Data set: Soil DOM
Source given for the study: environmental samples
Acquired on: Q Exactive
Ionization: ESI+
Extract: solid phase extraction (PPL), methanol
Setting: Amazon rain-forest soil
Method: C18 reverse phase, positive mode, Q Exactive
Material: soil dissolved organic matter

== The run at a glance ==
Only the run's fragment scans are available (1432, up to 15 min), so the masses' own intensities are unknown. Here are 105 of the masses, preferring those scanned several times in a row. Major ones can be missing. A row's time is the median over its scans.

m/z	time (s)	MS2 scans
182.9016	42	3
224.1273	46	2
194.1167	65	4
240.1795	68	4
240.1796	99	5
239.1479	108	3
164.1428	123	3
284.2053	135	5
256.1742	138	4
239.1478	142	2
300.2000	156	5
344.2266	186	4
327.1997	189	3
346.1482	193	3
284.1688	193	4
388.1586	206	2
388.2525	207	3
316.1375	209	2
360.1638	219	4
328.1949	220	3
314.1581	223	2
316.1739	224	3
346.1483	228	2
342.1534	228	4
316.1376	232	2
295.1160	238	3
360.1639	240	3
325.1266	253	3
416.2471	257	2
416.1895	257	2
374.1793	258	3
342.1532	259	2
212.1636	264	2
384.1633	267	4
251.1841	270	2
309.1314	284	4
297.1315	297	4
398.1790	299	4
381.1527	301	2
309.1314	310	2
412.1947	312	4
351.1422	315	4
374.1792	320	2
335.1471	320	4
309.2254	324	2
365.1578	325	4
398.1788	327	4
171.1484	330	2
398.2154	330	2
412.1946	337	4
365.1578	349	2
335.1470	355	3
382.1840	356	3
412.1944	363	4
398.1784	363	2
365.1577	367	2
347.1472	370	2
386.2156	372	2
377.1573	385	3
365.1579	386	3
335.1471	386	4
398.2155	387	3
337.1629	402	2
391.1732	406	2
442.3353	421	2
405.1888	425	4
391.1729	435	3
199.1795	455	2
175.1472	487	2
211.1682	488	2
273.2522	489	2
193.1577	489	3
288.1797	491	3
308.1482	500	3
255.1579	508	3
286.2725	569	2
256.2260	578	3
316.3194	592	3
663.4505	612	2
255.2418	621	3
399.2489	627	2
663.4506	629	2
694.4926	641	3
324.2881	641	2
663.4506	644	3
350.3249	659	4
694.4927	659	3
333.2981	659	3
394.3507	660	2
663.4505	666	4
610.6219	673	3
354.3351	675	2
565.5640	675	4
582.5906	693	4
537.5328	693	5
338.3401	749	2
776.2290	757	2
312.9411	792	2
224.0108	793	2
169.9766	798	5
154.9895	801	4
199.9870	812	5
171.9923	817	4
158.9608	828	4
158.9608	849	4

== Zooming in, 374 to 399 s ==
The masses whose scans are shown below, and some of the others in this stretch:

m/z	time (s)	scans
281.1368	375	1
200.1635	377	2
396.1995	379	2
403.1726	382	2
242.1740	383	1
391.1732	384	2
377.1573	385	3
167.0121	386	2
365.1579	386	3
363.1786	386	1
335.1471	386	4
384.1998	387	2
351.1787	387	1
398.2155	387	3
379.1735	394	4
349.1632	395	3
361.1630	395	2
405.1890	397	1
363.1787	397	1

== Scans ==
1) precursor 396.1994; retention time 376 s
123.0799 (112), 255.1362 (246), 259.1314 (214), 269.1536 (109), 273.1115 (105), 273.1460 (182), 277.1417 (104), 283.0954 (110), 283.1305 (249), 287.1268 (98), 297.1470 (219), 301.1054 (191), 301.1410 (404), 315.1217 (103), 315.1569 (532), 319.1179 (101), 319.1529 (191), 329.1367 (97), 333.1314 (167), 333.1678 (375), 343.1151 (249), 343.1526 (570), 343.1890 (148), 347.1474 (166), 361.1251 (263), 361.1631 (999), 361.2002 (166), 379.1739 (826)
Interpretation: Likely formula C20H26O7 ([M+NH4]+, ion C20H30NO7+). (p = 0.95).
Peak assignments:
  m/z 123.0799 C8H11O+
  m/z 255.1362 C17H19O2+
  m/z 259.1314 C16H19O3+
  m/z 277.1417 C16H21O4+
  m/z 283.0954 C17H15O4+
  m/z 287.1268 C17H19O4+
  m/z 297.1470 C19H21O3+
  m/z 301.1054 C17H17O5+
  m/z 315.1217 C18H19O5+
  m/z 315.1569 C19H23O4+
  m/z 319.1529 C18H23O5+
  m/z 329.1367 C19H21O5+
  m/z 333.1314 C18H21O6+
  m/z 333.1678 C19H25O5+
  m/z 343.1526 C20H23O5+
  m/z 347.1474 C19H23O6+
  m/z 361.1631 C20H25O6+
  m/z 379.1739 C20H27O7+

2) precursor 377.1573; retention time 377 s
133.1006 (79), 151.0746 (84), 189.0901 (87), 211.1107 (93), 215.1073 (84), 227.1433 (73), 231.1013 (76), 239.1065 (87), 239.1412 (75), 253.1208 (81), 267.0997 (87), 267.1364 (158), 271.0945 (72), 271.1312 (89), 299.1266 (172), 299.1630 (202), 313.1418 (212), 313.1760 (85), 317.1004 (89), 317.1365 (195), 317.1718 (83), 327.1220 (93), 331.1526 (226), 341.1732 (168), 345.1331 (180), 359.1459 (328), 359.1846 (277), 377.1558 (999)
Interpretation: Composition C20H25O7+; not identified further. (p = 1.00).
Structure candidates for C20H24O7 [M+H]+, most likely first:
  Ailanthone, C=C1C(O)C2(O)OCC34C(CC5C(C)=CC(=O)C(O)C5(C)C23)OC(=O)CC14: 0.16
  Diosbulbin A, COC(=O)C1CC(O)CC2C1C1CC3(OC(c4ccoc4)CC23C)C(=O)O1: 0.04
  COC(=O)C(C)C1OC(=O)C=C2C1=CC1OC(=O)C3(C)CC(O)CC2(C)C13: 0.03
  COC1=C(C)C2(O)CC(=O)OC3CC4CC=C(O)C(=O)C4(C)C(C1=O)C32C (in silico): 0.03
  something else: 0.74
Peak assignments:
  m/z 133.1006 C10H13+
  m/z 151.0746 C9H11O2+
  m/z 189.0901 C12H13O2+
  m/z 211.1107 C15H15O+
  m/z 231.1013 C14H15O3+
  m/z 239.1065 C16H15O2+
  m/z 239.1412 C17H19O+
  m/z 253.1208 C17H17O2+
  m/z 267.0997 C17H15O3+
  m/z 267.1364 C18H19O2+
  m/z 271.0945 C16H15O4+
  m/z 271.1312 C17H19O3+
  m/z 299.1266 C18H19O4+
  m/z 299.1630 C19H23O3+
  m/z 313.1418 C19H21O4+
  m/z 317.1004 C17H17O6+
  m/z 317.1365 C18H21O5+
  m/z 327.1220 C19H19O5+
  m/z 331.1526 C19H23O5+
  m/z 345.1331 C19H21O6+
  m/z 377.1558 C20H25O7+ (precursor)

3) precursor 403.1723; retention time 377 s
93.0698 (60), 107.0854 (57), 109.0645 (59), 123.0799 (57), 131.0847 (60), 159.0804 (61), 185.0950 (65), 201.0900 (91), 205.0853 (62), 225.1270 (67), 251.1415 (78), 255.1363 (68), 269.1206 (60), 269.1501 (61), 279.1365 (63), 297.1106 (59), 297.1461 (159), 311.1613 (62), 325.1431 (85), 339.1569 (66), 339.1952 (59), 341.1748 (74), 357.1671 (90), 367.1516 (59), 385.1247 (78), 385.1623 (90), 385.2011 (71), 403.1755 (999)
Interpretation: Tentative composition C22H27O7+. (p = 0.81).
Peak assignments:
  m/z 93.0698 C7H9+
  m/z 107.0854 C8H11+
  m/z 109.0645 C7H9O+
  m/z 123.0799 C8H11O+
  m/z 131.0847 C10H11+
  m/z 159.0804 C11H11O+
  m/z 185.0950 C13H13O+
  m/z 201.0900 C13H13O2+
  m/z 205.0853 C12H13O3+
  m/z 225.1270 C16H17O+
  m/z 251.1415 C18H19O+
  m/z 255.1363 C17H19O2+
  m/z 279.1365 C19H19O2+
  m/z 297.1106 C18H17O4+
  m/z 325.1431 C20H21O4+
  m/z 339.1569 C21H23O4+
  m/z 357.1671 C21H25O5+
  m/z 367.1516 C22H23O5+
  m/z 385.1623 C22H25O6+
  m/z 403.1755 C22H27O7+ (precursor)

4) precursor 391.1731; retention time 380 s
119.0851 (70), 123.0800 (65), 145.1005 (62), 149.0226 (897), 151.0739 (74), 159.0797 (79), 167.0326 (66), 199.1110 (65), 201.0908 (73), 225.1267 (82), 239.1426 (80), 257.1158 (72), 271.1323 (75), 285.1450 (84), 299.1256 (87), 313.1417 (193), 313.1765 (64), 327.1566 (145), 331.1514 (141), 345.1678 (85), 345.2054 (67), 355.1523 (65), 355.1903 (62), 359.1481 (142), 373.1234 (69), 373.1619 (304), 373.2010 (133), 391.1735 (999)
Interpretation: Likely formula C21H26O7 ([M+H]+, ion C21H27O7+). (p = 0.75).
Peak assignments:
  m/z 119.0851 C9H11+
  m/z 123.0800 C8H11O+
  m/z 145.1005 C11H13+
  m/z 149.0226 C8H5O3+
  m/z 151.0739 C9H11O2+
  m/z 159.0797 C11H11O+
  m/z 167.0326 C8H7O4+
  m/z 199.1110 C14H15O+
  m/z 201.0908 C13H13O2+
  m/z 225.1267 C16H17O+
  m/z 239.1426 C17H19O+
  m/z 257.1158 C16H17O3+
  m/z 271.1323 C17H19O3+
  m/z 299.1256 C18H19O4+
  m/z 313.1417 C19H21O4+
  m/z 327.1566 C20H23O4+
  m/z 331.1514 C19H23O5+
  m/z 345.1678 C20H25O5+
  m/z 355.1523 C21H23O5+
  m/z 359.1481 C20H23O6+
  m/z 373.1619 C21H25O6+
  m/z 391.1735 C21H27O7+ (precursor)

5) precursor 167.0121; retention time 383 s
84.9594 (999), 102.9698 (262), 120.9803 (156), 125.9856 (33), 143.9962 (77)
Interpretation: Likely inorganic or metal-containing ion. (p = 0.80)

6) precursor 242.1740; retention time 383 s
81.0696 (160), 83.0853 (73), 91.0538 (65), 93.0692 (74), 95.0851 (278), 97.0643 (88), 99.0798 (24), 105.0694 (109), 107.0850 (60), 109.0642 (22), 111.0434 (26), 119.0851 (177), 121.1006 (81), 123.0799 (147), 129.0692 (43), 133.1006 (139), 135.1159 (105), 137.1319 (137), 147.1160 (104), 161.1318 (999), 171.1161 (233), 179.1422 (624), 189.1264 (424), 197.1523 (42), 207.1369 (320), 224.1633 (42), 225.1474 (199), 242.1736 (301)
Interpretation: Composition C13H24NO3+; not identified further. (p = 0.99).
Peak assignments:
  m/z 81.0696 C6H9+
  m/z 83.0853 C6H11+
  m/z 91.0538 C7H7+
  m/z 93.0692 C7H9+
  m/z 95.0851 C7H11+
  m/z 97.0643 C6H9O+
  m/z 105.0694 C8H9+
  m/z 107.0850 C8H11+
  m/z 119.0851 C9H11+
  m/z 121.1006 C9H13+
  m/z 123.0799 C8H11O+
  m/z 129.0692 C10H9+
  m/z 133.1006 C10H13+
  m/z 135.1159 C10H15+
  m/z 137.1319 C10H17+
  m/z 147.1160 C11H15+
  m/z 161.1318 C12H17+
  m/z 171.1161 C13H15+
  m/z 179.1422 C12H19O+
  m/z 189.1264 C13H17O+
  m/z 197.1523 C12H21O2+
  m/z 207.1369 C13H19O2+
  m/z 224.1633 C13H22NO2+
  m/z 225.1474 C13H21O3+
  m/z 242.1736 C13H24NO3+ (precursor)

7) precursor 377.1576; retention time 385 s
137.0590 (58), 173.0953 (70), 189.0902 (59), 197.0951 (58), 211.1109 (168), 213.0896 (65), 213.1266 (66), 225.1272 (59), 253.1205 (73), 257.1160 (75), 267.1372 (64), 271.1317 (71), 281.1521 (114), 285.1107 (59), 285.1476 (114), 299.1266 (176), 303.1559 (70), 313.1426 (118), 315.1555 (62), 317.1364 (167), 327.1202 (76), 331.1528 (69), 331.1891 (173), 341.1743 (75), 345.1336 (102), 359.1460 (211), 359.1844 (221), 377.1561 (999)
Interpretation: Likely formula C20H24O7 ([M+H]+, ion C20H25O7+). (p = 0.82).
Structure candidates for C20H24O7 [M+H]+, most likely first:
  Ailanthone, C=C1C(O)C2(O)OCC34C(CC5C(C)=CC(=O)C(O)C5(C)C23)OC(=O)CC14: 0.29
  something else: 0.71
Peak assignments:
  m/z 137.0590 C8H9O2+
  m/z 173.0953 C12H13O+
  m/z 189.0902 C12H13O2+
  m/z 197.0951 C14H13O+
  m/z 211.1109 C15H15O+
  m/z 213.0896 C14H13O2+
  m/z 213.1266 C15H17O+
  m/z 225.1272 C16H17O+
  m/z 253.1205 C17H17O2+
  m/z 257.1160 C16H17O3+
  m/z 267.1372 C18H19O2+
  m/z 271.1317 C17H19O3+
  m/z 281.1521 C19H21O2+
  m/z 285.1107 C17H17O4+
  m/z 285.1476 C18H21O3+
  m/z 299.1266 C18H19O4+
  m/z 313.1426 C19H21O4+
  m/z 317.1364 C18H21O5+
  m/z 327.1202 C19H19O5+
  m/z 331.1528 C19H23O5+
  m/z 377.1561 C20H25O7+ (precursor)

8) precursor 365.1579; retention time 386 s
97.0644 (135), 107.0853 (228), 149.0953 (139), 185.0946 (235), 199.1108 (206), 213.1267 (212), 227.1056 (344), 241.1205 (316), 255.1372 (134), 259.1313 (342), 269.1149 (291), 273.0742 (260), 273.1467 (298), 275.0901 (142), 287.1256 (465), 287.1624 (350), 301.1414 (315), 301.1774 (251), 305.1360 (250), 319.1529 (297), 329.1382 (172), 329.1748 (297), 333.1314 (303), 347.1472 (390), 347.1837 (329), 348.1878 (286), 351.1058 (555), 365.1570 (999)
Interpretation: Likely formula C19H24O7 ([M+H]+, ion C19H25O7+). (p = 0.83).
Structure candidates for C19H24O7 [M+H]+, most likely first:
  COC(=O)C1C2C(C)C(=O)OC2(CCC(=O)O)C2CCC3CC12CC3=O: 0.15
  COC(=O)C1C2C3(C)CC(O)C(O)C2(OC3=O)C2CCC3CC12CC3=O: 0.13
  Nagilactone B, CC(C)c1oc(=O)cc2c1C(O)C1OC(=O)C3(C)CC(O)C(O)C2(C)C13: 0.06
  COC(=O)C1=C(C2CC3(C(=O)O)OC(=O)C2(C)C3(C)C)CC2CCC1O2: 0.03
  CC(=O)OCC(=O)C1(O)CCC2C3CCC(=O)C(C=O)C3C(=O)CC21C: 0.03
  something else: 0.60
Peak assignments:
  m/z 97.0644 C6H9O+
  m/z 107.0853 C8H11+
  m/z 149.0953 C10H13O+
  m/z 185.0946 C13H13O+
  m/z 199.1108 C14H15O+
  m/z 213.1267 C15H17O+
  m/z 227.1056 C15H15O2+
  m/z 241.1205 C16H17O2+
  m/z 255.1372 C17H19O2+
  m/z 259.1313 C16H19O3+
  m/z 273.1467 C17H21O3+
  m/z 275.0901 C15H15O5+
  m/z 287.1256 C17H19O4+
  m/z 287.1624 C18H23O3+
  m/z 301.1414 C18H21O4+
  m/z 305.1360 C17H21O5+
  m/z 319.1529 C18H23O5+
  m/z 329.1382 C19H21O5+
  m/z 333.1314 C18H21O6+
  m/z 347.1472 C19H23O6+
  m/z 365.1570 C19H25O7+ (precursor)

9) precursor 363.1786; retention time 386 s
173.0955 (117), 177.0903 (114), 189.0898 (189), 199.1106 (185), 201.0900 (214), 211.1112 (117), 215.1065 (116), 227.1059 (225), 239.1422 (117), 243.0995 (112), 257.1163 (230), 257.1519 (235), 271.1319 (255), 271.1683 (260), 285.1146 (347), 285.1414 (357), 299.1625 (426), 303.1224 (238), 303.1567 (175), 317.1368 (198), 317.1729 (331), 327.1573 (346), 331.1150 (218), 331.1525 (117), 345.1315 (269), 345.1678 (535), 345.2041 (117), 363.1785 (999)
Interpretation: Likely formula C20H26O6 ([M+H]+, ion C20H27O6+). (p = 0.83).
Peak assignments:
  m/z 173.0955 C12H13O+
  m/z 177.0903 C11H13O2+
  m/z 189.0898 C12H13O2+
  m/z 199.1106 C14H15O+
  m/z 201.0900 C13H13O2+
  m/z 211.1112 C15H15O+
  m/z 215.1065 C14H15O2+
  m/z 227.1059 C15H15O2+
  m/z 239.1422 C17H19O+
  m/z 257.1163 C16H17O3+
  m/z 257.1519 C17H21O2+
  m/z 271.1319 C17H19O3+
  m/z 271.1683 C18H23O2+
  m/z 299.1625 C19H23O3+
  m/z 303.1224 C17H19O5+
  m/z 317.1368 C18H21O5+
  m/z 317.1729 C19H25O4+
  m/z 327.1573 C20H23O4+
  m/z 331.1525 C19H23O5+
  m/z 345.1678 C20H25O5+
  m/z 363.1785 C20H27O6+ (precursor)

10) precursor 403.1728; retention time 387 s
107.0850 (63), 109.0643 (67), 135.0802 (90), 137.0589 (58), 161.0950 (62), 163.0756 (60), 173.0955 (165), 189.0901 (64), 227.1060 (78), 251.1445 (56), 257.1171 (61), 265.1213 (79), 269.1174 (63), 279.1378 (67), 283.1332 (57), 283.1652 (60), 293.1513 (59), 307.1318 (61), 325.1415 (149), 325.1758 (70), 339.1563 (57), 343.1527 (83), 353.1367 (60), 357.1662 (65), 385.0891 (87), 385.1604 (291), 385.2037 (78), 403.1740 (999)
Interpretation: Likely formula C22H26O7 ([M+H]+, ion C22H27O7+). (p = 0.83).
Structure candidates for C22H26O7 [M+H]+, most likely first:
  CC(=O)OC1=CC(C)C2CC3OC(=O)CC4C(C)=C(O)C(=O)C(C2(C)C1=O)C34C: 0.08
  COC1=CC(C)C2CC3OC(=O)CC4C(C=O)=C(OC)C(=O)C(C2(C)C1=O)C34C (in silico): 0.05
  C=C1C(=O)C23C(=O)C(O)C4C(C)(C)C5OCC4(C(=O)C5=COC)C2CCC1C3O: 0.04
  C=C(C)C1CC(=O)C2(C(=O)OC)C(OC)C(=O)C3=C(C)CC4OC(=O)C(C34)C2C1: 0.03
  something else: 0.80
Peak assignments:
  m/z 107.0850 C8H11+
  m/z 109.0643 C7H9O+
  m/z 135.0802 C9H11O+
  m/z 137.0589 C8H9O2+
  m/z 161.0950 C11H13O+
  m/z 163.0756 C10H11O2+
  m/z 173.0955 C12H13O+
  m/z 189.0901 C12H13O2+
  m/z 227.1060 C15H15O2+
  m/z 257.1171 C16H17O3+
  m/z 265.1213 C18H17O2+
  m/z 279.1378 C19H19O2+
  m/z 293.1513 C20H21O2+
  m/z 307.1318 C20H19O3+
  m/z 325.1415 C20H21O4+
  m/z 343.1527 C20H23O5+
  m/z 353.1367 C21H21O5+
  m/z 403.1740 C22H27O7+ (precursor)

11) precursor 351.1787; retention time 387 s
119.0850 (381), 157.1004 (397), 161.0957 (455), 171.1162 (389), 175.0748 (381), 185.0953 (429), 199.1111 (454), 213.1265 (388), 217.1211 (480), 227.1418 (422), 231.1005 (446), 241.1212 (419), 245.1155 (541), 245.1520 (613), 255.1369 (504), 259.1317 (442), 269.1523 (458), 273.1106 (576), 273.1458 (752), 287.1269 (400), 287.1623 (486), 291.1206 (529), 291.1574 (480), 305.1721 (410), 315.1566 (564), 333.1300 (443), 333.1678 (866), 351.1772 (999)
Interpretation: Likely formula C19H26O6 ([M+H]+, ion C19H27O6+). (p = 0.83).
Peak assignments:
  m/z 119.0850 C9H11+
  m/z 157.1004 C12H13+
  m/z 161.0957 C11H13O+
  m/z 171.1162 C13H15+
  m/z 175.0748 C11H11O2+
  m/z 185.0953 C13H13O+
  m/z 199.1111 C14H15O+
  m/z 213.1265 C15H17O+
  m/z 217.1211 C14H17O2+
  m/z 227.1418 C16H19O+
  m/z 231.1005 C14H15O3+
  m/z 241.1212 C16H17O2+
  m/z 245.1155 C15H17O3+
  m/z 245.1520 C16H21O2+
  m/z 255.1369 C17H19O2+
  m/z 259.1317 C16H19O3+
  m/z 269.1523 C18H21O2+
  m/z 273.1106 C16H17O4+
  m/z 287.1269 C17H19O4+
  m/z 287.1623 C18H23O3+
  m/z 291.1206 C16H19O5+
  m/z 291.1574 C17H23O4+
  m/z 315.1566 C19H23O4+
  m/z 333.1678 C19H25O5+
  m/z 351.1772 C19H27O6+ (precursor)

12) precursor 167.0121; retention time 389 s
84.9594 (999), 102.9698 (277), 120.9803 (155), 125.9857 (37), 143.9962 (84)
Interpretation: Likely inorganic or metal-containing ion. (p = 0.80)

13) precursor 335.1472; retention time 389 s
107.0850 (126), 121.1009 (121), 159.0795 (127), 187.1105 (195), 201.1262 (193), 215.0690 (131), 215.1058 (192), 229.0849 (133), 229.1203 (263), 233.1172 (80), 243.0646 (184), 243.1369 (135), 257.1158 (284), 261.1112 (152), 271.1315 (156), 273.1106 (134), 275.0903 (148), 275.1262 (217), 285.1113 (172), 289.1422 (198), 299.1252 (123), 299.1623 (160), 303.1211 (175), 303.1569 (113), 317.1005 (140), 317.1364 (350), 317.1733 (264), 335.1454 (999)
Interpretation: Neutral losses: H2O to 317.1364, CH4O to 303.1211, CH2O2 to 289.1422, C2H4O2 to 275.1262. Small ions: 121.1009 C9H13+, 107.0850 C8H11+.

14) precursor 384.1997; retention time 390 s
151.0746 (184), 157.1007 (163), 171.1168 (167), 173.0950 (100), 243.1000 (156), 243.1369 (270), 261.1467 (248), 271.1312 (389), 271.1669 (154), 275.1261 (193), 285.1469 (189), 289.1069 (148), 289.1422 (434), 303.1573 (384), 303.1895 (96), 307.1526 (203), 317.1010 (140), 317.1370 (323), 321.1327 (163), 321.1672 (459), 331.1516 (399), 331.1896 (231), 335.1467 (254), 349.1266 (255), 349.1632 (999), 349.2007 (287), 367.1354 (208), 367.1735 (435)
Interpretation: Likely formula C19H26O7 ([M+NH4]+, ion C19H30NO7+). (p = 0.96).
Peak assignments:
  m/z 151.0746 C9H11O2+
  m/z 157.1007 C12H13+
  m/z 171.1168 C13H15+
  m/z 173.0950 C12H13O+
  m/z 243.1369 C16H19O2+
  m/z 261.1467 C16H21O3+
  m/z 271.1312 C17H19O3+
  m/z 275.1261 C16H19O4+
  m/z 285.1469 C18H21O3+
  m/z 289.1069 C16H17O5+
  m/z 289.1422 C17H21O4+
  m/z 303.1573 C18H23O4+
  m/z 307.1526 C17H23O5+
  m/z 317.1370 C18H21O5+
  m/z 321.1327 C17H21O6+
  m/z 321.1672 C18H25O5+
  m/z 331.1516 C19H23O5+
  m/z 335.1467 C18H23O6+
  m/z 349.1632 C19H25O6+
  m/z 367.1735 C19H27O7+

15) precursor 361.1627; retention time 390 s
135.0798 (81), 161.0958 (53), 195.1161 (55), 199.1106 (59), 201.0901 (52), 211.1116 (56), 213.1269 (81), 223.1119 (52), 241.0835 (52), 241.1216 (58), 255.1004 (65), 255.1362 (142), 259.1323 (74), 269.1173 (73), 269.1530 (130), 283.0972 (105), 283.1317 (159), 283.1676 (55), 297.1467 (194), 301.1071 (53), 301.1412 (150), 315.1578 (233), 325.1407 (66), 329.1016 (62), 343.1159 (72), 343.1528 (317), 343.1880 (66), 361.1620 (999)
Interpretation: Composition C20H25O6+; not identified further. A better scan would help confirm this. (p = 0.97).
Peak assignments:
  m/z 135.0798 C9H11O+
  m/z 161.0958 C11H13O+
  m/z 195.1161 C15H15+
  m/z 199.1106 C14H15O+
  m/z 201.0901 C13H13O2+
  m/z 211.1116 C15H15O+
  m/z 213.1269 C15H17O+
  m/z 241.1216 C16H17O2+
  m/z 255.1004 C16H15O3+
  m/z 255.1362 C17H19O2+
  m/z 259.1323 C16H19O3+
  m/z 269.1530 C18H21O2+
  m/z 283.1317 C18H19O3+
  m/z 283.1676 C19H23O2+
  m/z 297.1467 C19H21O3+
  m/z 301.1412 C18H21O4+
  m/z 315.1578 C19H23O4+
  m/z 343.1528 C20H23O5+
  m/z 361.1620 C20H25O6+ (precursor)

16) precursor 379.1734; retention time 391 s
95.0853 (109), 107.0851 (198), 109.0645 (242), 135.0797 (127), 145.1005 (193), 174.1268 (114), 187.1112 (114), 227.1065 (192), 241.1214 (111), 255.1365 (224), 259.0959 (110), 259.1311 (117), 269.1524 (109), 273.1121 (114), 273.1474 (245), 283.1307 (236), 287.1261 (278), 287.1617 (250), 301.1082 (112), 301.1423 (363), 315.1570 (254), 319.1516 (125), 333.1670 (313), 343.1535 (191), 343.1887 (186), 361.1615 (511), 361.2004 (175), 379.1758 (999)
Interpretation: Likely formula C20H26O7 ([M+H]+, ion C20H27O7+). (p = 0.71).
Structure candidates for C20H26O7 [M+H]+, most likely first:
  Chaparrinone, CC1=CC(=O)C(O)C2(C)C1CC1OC(=O)CC3C(C)C(O)C4(O)OCC13C42: 0.19
  COC(=O)CC1OC(=O)C=C2C3(C)CCCC(C)(C(C)=O)C3C(O)C3OC213: 0.07
  something else: 0.74
Peak assignments:
  m/z 95.0853 C7H11+
  m/z 107.0851 C8H11+
  m/z 109.0645 C7H9O+
  m/z 135.0797 C9H11O+
  m/z 145.1005 C11H13+
  m/z 187.1112 C13H15O+
  m/z 227.1065 C15H15O2+
  m/z 241.1214 C16H17O2+
  m/z 255.1365 C17H19O2+
  m/z 259.0959 C15H15O4+
  m/z 259.1311 C16H19O3+
  m/z 269.1524 C18H21O2+
  m/z 273.1474 C17H21O3+
  m/z 283.1307 C18H19O3+
  m/z 287.1261 C17H19O4+
  m/z 301.1423 C18H21O4+
  m/z 315.1570 C19H23O4+
  m/z 319.1516 C18H23O5+
  m/z 343.1535 C20H23O5+
  m/z 379.1758 C20H27O7+ (precursor)

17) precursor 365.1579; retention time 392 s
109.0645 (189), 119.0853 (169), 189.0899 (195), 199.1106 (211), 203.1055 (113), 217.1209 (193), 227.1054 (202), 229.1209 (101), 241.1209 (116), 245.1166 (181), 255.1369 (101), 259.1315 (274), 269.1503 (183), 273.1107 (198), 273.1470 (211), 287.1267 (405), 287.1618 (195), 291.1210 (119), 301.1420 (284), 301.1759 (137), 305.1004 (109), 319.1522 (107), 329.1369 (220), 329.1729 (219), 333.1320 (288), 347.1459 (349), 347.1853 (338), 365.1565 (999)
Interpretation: Likely formula C19H24O7 ([M+H]+, ion C19H25O7+). (p = 0.86).
Peak assignments:
  m/z 109.0645 C7H9O+
  m/z 119.0853 C9H11+
  m/z 189.0899 C12H13O2+
  m/z 199.1106 C14H15O+
  m/z 203.1055 C13H15O2+
  m/z 217.1209 C14H17O2+
  m/z 227.1054 C15H15O2+
  m/z 229.1209 C15H17O2+
  m/z 241.1209 C16H17O2+
  m/z 245.1166 C15H17O3+
  m/z 255.1369 C17H19O2+
  m/z 259.1315 C16H19O3+
  m/z 273.1107 C16H17O4+
  m/z 273.1470 C17H21O3+
  m/z 287.1267 C17H19O4+
  m/z 291.1210 C16H19O5+
  m/z 301.1420 C18H21O4+
  m/z 305.1004 C16H17O6+
  m/z 319.1522 C18H23O5+
  m/z 329.1369 C19H21O5+
  m/z 333.1320 C18H21O6+
  m/z 365.1565 C19H25O7+ (precursor)

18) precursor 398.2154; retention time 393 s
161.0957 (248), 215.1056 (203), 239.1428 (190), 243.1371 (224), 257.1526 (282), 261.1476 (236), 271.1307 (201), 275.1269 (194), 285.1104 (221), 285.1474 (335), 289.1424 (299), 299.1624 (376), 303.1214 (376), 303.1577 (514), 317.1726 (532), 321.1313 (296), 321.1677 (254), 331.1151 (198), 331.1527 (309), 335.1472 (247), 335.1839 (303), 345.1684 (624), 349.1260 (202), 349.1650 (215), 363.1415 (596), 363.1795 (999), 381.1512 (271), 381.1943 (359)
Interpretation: Likely formula C20H28O7 ([M+NH4]+, ion C20H32NO7+). (p = 0.97).
Peak assignments:
  m/z 161.0957 C11H13O+
  m/z 215.1056 C14H15O2+
  m/z 239.1428 C17H19O+
  m/z 257.1526 C17H21O2+
  m/z 261.1476 C16H21O3+
  m/z 271.1307 C17H19O3+
  m/z 285.1104 C17H17O4+
  m/z 285.1474 C18H21O3+
  m/z 289.1424 C17H21O4+
  m/z 299.1624 C19H23O3+
  m/z 303.1214 C17H19O5+
  m/z 303.1577 C18H23O4+
  m/z 317.1726 C19H25O4+
  m/z 321.1313 C17H21O6+
  m/z 321.1677 C18H25O5+
  m/z 331.1527 C19H23O5+
  m/z 335.1472 C18H23O6+
  m/z 335.1839 C19H27O5+
  m/z 345.1684 C20H25O5+
  m/z 363.1795 C20H27O6+

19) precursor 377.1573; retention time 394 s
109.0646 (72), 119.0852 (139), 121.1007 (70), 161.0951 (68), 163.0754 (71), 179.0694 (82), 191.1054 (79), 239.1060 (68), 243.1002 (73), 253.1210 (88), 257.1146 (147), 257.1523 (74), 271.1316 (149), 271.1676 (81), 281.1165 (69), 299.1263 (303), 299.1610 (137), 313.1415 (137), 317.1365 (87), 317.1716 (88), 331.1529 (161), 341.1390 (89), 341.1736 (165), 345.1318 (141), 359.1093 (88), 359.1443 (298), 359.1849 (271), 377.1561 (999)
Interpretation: Composition C20H25O7+; not identified further. (p = 0.97).
Structure candidates for C20H24O7 [M+H]+, most likely first:
  Diosbulbin A, COC(=O)C1CC(O)CC2C1C1CC3(OC(c4ccoc4)CC23C)C(=O)O1: 0.13
  something else: 0.87
Peak assignments:
  m/z 109.0646 C7H9O+
  m/z 119.0852 C9H11+
  m/z 121.1007 C9H13+
  m/z 161.0951 C11H13O+
  m/z 163.0754 C10H11O2+
  m/z 179.0694 C10H11O3+
  m/z 191.1054 C12H15O2+
  m/z 239.1060 C16H15O2+
  m/z 243.1002 C15H15O3+
  m/z 253.1210 C17H17O2+
  m/z 257.1523 C17H21O2+
  m/z 271.1316 C17H19O3+
  m/z 271.1676 C18H23O2+
  m/z 281.1165 C18H17O3+
  m/z 299.1263 C18H19O4+
  m/z 313.1415 C19H21O4+
  m/z 317.1365 C18H21O5+
  m/z 331.1529 C19H23O5+
  m/z 345.1318 C19H21O6+
  m/z 377.1561 C20H25O7+ (precursor)

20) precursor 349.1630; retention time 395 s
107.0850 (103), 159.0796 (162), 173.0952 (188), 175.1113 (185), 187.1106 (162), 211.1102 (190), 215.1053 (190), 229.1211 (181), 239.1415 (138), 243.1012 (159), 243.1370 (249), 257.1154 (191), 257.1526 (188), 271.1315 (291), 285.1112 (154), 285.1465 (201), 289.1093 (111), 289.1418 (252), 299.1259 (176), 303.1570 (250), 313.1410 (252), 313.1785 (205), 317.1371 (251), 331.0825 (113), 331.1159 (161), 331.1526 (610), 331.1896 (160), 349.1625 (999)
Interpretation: Composition C19H25O6+; not identified further. (p = 1.00).
Peak assignments:
  m/z 107.0850 C8H11+
  m/z 159.0796 C11H11O+
  m/z 173.0952 C12H13O+
  m/z 175.1113 C12H15O+
  m/z 187.1106 C13H15O+
  m/z 211.1102 C15H15O+
  m/z 215.1053 C14H15O2+
  m/z 229.1211 C15H17O2+
  m/z 239.1415 C17H19O+
  m/z 243.1012 C15H15O3+
  m/z 243.1370 C16H19O2+
  m/z 257.1154 C16H17O3+
  m/z 257.1526 C17H21O2+
  m/z 271.1315 C17H19O3+
  m/z 285.1112 C17H17O4+
  m/z 285.1465 C18H21O3+
  m/z 289.1418 C17H21O4+
  m/z 299.1259 C18H19O4+
  m/z 303.1570 C18H23O4+
  m/z 313.1410 C19H21O4+
  m/z 317.1371 C18H21O5+
  m/z 331.1526 C19H23O5+
  m/z 349.1625 C19H25O6+ (precursor)

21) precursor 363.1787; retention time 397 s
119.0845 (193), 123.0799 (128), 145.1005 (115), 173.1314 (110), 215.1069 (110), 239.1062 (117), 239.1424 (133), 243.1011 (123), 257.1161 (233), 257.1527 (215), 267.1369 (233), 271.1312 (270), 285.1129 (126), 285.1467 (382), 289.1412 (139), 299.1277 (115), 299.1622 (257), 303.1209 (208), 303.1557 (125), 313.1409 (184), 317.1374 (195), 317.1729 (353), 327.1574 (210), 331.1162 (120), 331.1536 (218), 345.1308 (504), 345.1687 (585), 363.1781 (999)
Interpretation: Likely formula C20H26O6 ([M+H]+, ion C20H27O6+). (p = 0.83).
Structure candidates for C20H26O6 [M+H]+, most likely first:
  C=C1CC23CC1CCC2C1(CCC(=O)O)OC(=O)C(C)C1C3C(=O)OC: 0.06
  gibberellin A34 methyl ester, C=C1CC23CC1CCC2C12CC(O)C(O)C(C)(C(=O)O1)C2C3C(=O)OC: 0.05
  something else: 0.89
Peak assignments:
  m/z 119.0845 C9H11+
  m/z 123.0799 C8H11O+
  m/z 145.1005 C11H13+
  m/z 173.1314 C13H17+
  m/z 239.1424 C17H19O+
  m/z 243.1011 C15H15O3+
  m/z 257.1161 C16H17O3+
  m/z 257.1527 C17H21O2+
  m/z 267.1369 C18H19O2+
  m/z 271.1312 C17H19O3+
  m/z 285.1467 C18H21O3+
  m/z 289.1412 C17H21O4+
  m/z 299.1277 C18H19O4+
  m/z 299.1622 C19H23O3+
  m/z 303.1209 C17H19O5+
  m/z 317.1374 C18H21O5+
  m/z 317.1729 C19H25O4+
  m/z 327.1574 C20H23O4+
  m/z 331.1536 C19H23O5+
  m/z 345.1687 C20H25O5+
  m/z 363.1781 C20H27O6+ (precursor)

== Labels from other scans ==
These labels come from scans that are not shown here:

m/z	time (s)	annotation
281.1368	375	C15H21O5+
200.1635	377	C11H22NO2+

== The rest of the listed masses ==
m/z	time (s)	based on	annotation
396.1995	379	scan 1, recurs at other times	probably C20H26O7 [M+NH4]+ (perhaps background, or a peak's tail)
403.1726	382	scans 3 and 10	probably C22H26O7 [M+H]+
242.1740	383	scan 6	C13H24NO3+
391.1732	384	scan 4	probably C21H26O7 [M+H]+
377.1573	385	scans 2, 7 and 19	probably C20H24O7 [M+H]+
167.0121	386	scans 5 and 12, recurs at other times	probably an inorganic or metal-containing ion (perhaps background, or a peak's tail)
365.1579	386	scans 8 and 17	probably C19H24O7 [M+H]+
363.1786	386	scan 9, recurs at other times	probably C20H26O6 [M+H]+ (perhaps background, or a peak's tail)
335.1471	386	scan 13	no label
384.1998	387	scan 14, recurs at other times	probably C19H26O7 [M+NH4]+ (perhaps background, or a peak's tail)
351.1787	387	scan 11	probably C19H26O6 [M+H]+
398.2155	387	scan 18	probably C20H28O7 [M+NH4]+
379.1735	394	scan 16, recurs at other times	probably C20H26O7 [M+H]+ (perhaps background, or a peak's tail)
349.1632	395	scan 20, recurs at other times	C19H25O6+ (perhaps background, or a peak's tail)
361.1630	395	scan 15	probably C20H25O6+
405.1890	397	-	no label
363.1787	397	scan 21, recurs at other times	probably C20H26O6 [M+H]+ (perhaps background, or a peak's tail)